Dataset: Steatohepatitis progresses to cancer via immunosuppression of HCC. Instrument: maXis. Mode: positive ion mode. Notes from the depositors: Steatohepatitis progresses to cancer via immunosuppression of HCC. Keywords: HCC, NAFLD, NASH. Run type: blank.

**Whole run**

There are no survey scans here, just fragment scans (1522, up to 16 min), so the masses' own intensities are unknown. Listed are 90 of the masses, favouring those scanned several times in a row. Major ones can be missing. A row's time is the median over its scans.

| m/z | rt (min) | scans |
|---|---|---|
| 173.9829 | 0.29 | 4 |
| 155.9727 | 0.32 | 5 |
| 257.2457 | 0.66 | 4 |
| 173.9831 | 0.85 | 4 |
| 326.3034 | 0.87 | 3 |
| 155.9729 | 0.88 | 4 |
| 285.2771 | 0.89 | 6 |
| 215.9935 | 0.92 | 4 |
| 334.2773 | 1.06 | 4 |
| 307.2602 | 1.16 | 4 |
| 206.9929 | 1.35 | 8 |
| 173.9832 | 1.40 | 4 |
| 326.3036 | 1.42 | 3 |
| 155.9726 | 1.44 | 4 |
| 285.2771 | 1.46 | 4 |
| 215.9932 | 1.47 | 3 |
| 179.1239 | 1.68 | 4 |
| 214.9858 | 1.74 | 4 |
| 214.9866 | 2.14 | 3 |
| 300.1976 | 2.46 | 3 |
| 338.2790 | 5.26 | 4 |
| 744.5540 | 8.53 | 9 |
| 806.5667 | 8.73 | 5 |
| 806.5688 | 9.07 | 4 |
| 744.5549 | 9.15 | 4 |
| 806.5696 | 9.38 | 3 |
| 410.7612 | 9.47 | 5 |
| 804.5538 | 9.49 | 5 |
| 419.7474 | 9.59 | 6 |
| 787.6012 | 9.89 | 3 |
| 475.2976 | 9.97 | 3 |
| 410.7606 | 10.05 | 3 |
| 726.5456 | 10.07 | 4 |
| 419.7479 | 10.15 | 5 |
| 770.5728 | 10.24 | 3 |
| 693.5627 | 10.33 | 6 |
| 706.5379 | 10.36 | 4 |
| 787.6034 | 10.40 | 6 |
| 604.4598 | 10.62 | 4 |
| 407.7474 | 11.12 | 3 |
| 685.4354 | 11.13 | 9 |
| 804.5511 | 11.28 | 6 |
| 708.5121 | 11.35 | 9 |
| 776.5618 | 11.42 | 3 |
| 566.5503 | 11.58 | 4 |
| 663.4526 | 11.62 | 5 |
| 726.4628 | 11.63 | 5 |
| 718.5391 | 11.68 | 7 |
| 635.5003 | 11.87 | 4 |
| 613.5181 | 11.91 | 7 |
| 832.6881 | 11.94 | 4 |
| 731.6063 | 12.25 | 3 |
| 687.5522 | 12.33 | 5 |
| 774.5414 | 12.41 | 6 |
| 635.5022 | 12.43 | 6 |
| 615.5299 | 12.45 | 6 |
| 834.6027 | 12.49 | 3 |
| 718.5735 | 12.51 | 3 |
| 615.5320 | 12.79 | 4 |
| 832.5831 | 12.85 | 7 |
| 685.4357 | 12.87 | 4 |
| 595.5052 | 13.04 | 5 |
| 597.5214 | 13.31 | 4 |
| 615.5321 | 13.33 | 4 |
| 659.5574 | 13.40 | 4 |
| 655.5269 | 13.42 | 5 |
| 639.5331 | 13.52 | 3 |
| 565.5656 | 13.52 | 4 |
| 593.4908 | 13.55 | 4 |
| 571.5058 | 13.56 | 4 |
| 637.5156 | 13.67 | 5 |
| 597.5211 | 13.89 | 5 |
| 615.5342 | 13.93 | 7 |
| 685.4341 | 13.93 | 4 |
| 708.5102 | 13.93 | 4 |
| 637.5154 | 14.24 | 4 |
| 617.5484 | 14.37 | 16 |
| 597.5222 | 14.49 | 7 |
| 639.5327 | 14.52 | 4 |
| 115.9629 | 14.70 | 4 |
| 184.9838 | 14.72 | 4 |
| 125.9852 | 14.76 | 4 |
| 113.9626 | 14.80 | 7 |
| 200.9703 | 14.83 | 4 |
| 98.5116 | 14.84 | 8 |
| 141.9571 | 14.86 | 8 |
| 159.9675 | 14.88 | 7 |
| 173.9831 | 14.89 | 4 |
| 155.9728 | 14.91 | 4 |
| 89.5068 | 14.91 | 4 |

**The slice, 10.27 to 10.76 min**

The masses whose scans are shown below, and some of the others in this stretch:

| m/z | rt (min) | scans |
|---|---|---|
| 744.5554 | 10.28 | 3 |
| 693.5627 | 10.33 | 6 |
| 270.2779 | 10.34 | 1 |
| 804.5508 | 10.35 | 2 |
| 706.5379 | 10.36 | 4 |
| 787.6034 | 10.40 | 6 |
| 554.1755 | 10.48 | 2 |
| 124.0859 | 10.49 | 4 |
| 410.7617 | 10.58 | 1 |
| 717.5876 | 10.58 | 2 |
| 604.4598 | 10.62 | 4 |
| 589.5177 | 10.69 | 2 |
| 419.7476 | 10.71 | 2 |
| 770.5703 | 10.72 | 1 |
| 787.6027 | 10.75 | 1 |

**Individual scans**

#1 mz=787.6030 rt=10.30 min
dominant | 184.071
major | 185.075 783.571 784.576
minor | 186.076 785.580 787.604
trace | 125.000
Best ion formula, uncertain: C44H85NO8P+. What was isolated is the M+1 isotope of that ion.

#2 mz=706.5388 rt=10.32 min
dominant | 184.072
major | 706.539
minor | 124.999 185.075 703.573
PC 30:0, C38H76NO8P, [M+H]+; phosphatidylcholine by its class-specific fragments.
Assigned peaks:
- 706.539 = C38H77NO8P+ (precursor)
- 184.072 = C5H15NO4P+
- 124.999 = C2H6O4P+

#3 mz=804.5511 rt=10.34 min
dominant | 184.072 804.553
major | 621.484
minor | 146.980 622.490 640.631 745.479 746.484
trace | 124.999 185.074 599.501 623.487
The ion is C44H80NNaO8P+. Likely class: Glycerophospholipids.
Assigned peaks:
- 804.553 = C44H80NNaO8P+ (precursor)
- 745.479 = C41H71NaO8P+ (C3H9N lost)

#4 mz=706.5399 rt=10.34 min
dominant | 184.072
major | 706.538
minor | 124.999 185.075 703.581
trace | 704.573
[M+H]+ of PC 30:0, C38H76NO8P (rule-based lipid annotation). Only the total of carbons and double bonds is known.
Assigned peaks:
- 706.538 = C38H77NO8P+ (precursor)
- 184.072 = C5H15NO4P+
- 124.999 = C2H6O4P+

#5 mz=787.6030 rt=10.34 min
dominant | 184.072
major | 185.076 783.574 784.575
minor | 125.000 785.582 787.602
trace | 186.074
Best ion formula, uncertain: C44H85NO8P+. Likely class: Glycerophospholipids. What was isolated is the M+1 isotope of that ion.

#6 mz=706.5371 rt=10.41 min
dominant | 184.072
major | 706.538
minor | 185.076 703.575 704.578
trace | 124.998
Fragments are those of a phosphatidylcholine. Mass fits PC 30:0, C38H76NO8P, as [M+H]+. Only the total of carbons and double bonds is known.
Assigned peaks:
- 706.538 = C38H77NO8P+ (precursor)
- 184.072 = C5H15NO4P+

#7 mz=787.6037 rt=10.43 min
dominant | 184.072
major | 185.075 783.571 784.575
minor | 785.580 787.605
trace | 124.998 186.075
Best ion formula, uncertain: C44H85NO8P+. What was isolated is the M+1 isotope of that ion.

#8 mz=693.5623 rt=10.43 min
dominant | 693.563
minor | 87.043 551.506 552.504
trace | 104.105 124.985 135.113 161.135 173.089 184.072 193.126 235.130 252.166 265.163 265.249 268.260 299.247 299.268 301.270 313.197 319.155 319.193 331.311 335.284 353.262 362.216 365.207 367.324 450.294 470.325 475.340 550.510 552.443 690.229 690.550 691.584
Low-mass fragments fit 104.105 C5H14NO+, 87.043 C4H7O2+. Often a marker: 104.105 (choline); isomers are possible.

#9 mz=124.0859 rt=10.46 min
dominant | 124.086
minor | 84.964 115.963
The ion is C6H10N3+. This scan alone may not settle the call.

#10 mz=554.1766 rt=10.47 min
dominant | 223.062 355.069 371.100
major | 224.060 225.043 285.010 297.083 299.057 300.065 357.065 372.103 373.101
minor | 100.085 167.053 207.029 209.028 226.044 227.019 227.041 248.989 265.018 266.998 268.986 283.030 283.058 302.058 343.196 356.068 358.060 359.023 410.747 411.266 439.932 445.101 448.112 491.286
Likely siloxane background ion.

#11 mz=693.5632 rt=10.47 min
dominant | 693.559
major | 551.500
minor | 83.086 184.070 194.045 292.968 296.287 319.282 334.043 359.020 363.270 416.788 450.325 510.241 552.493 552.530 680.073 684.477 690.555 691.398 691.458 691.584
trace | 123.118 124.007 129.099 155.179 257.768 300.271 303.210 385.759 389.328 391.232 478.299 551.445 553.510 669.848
Low-mass fragments fit 155.179 C11H23+, 123.118 C9H15+, 83.086 C6H11+.

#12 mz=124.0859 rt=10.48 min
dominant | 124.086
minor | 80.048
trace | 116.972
Likely formula C6H9N3 ([M+H]+, ion C6H10N3+). This scan alone may not settle the call.
Ranked candidates for C6H9N3 [M+H]+:
- benzene-1,3,5-triamine, Nc1cc(N)cc(N)c1 (0.22)
- benzene-1,2,4-triamine, Nc1ccc(N)c(N)c1 (0.05)
- none of these (0.73)
Assigned peaks:
- 124.086 = C6H10N3+ (precursor)
- 80.048 = C5H6N+ (CH4N2 lost)

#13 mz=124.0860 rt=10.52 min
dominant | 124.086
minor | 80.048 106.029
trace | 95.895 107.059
Likely formula C6H9N3 ([M+H]+, ion C6H10N3+).
Ranked candidates for C6H9N3 [M+H]+:
- benzene-1,2,4-triamine, Nc1ccc(N)c(N)c1 (0.37)
- benzene-1,2,3-triamine, Nc1cccc(N)c1N (0.07)
- none of these (0.56)
Assigned peaks:
- 124.086 = C6H10N3+ (precursor)
- 107.059 = C6H7N2+ (NH3 lost)
- 80.048 = C5H6N+ (CH4N2 lost)

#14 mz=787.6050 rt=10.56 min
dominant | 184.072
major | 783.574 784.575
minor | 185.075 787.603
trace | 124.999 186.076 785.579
Best ion formula, uncertain: C44H85NO8P+. What was isolated is the M+1 isotope of that ion.

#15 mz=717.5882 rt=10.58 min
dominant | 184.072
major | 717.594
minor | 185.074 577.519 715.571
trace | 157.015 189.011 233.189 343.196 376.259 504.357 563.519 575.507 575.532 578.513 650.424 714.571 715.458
Fragments are those of a sphingomyelin. Mass fits SM 35:1;O2, C40H81N2O6P, as [M+H]+.
Assigned peaks:
- 717.594 = C40H82N2O6P+ (precursor)
- 184.072 = C5H15NO4P+

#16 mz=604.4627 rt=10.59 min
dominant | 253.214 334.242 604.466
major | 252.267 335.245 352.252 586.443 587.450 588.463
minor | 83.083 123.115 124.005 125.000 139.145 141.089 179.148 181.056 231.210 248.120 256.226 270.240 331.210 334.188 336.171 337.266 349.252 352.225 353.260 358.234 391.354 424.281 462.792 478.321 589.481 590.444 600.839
Likely CCCCCCCCC=CCCCCC(O)C(=O)NC(CS(=O)(=O)O)C(O)CCCCCCCCCCCCCC or a close isomer (C33H65NO6S, [M+H]+). Likely class: Fatty Acyls.
Ranked candidates for C33H65NO6S [M+H]+:
- CCCCCCCCC=CCCCCC(O)C(=O)NC(CS(=O)(=O)O)C(O)CCCCCCCCCCCCCC (0.20)
- CCCCCCC=CCCC(O)C(=O)NC(CS(=O)(=O)O)C(O)CCCCCCCCCCCCCCCCCC (0.12)
- CCCCCCCCCCCC=CCCCCCCC(O)C(=O)NC(CS(=O)(=O)O)C(O)CCCCCCCCC (0.05)
- none of these (0.63)
Assigned peaks:
- 604.466 = C33H66NO6S+ (precursor)
- 590.444 = C32H64NO6S+ (CH2 lost)
- 586.443 = C33H64NO5S+ (H2O lost)
- 478.321 = C24H48NO6S+
- 391.354 = C26H47O2+
- 352.252 = C17H38NO4S+
- 334.242 = C17H36NO3S+
- 270.240 = C16H32NO2+
- 256.226 = C15H30NO2+
- 253.214 = C16H29O2+
- 252.267 = C17H34N+
- 231.210 = C17H27+
- 124.005 = C2H6NO3S+

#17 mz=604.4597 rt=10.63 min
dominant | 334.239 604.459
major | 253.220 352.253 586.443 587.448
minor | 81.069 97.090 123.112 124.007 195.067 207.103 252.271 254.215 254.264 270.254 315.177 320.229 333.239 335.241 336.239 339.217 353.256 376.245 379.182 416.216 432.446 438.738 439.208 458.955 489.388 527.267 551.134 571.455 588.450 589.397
Best ion formula, uncertain: C33H66NO6S+.
Assigned peaks:
- 604.459 = C33H66NO6S+ (precursor)
- 352.253 = C17H38NO4S+
- 339.217 = C16H35O5S+
- 336.239 = C16H34NO6+
- 334.239 = C17H36NO3S+
- 252.271 = C17H34N+
- 195.067 = C7H15O4S+
- 124.007 = C2H6NO3S+
- 81.069 = C6H9+

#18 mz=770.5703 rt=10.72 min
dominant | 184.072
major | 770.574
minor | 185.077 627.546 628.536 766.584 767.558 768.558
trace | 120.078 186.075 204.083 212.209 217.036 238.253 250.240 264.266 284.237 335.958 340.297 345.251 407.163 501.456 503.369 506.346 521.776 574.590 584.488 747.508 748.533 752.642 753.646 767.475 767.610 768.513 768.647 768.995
Best ion formula, uncertain: C43H81NO8P+. Likely class: Glycerophospholipids.
Assigned peaks:
- 770.574 = C43H81NO8P+ (precursor)
- 627.546 = C38H76O4P+
- 184.072 = C5H15NO4P+

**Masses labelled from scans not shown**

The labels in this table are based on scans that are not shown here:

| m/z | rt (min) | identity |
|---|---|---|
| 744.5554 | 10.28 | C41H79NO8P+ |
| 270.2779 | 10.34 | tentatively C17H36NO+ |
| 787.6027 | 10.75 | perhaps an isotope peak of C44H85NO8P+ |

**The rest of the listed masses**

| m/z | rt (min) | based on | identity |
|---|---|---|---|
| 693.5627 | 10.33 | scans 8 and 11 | unknown |
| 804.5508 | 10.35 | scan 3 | C44H80NNaO8P+ |
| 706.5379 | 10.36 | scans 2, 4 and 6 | PC 30:0, C38H76NO8P [M+H]+ |
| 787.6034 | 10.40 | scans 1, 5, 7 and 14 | perhaps an isotope peak of C44H85NO8P+ |
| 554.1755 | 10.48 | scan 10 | probably a siloxane background ion |
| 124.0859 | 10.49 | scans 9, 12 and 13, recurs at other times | probably C6H9N3 [M+H]+ (perhaps background, or a peak's tail) |
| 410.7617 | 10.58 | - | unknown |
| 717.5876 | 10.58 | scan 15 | SM 35:1;O2, C40H81N2O6P [M+H]+ |
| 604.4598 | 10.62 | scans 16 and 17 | likely CCCCCCCCC=CCCCCC(O)C(=O)NC(CS(=O)(=O)O)C(O)CCCCCCCCCCCCCC or an isomer, C33H65NO6S [M+H]+ |
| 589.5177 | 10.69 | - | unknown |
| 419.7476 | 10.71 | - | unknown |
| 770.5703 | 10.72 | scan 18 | tentatively C43H81NO8P+ |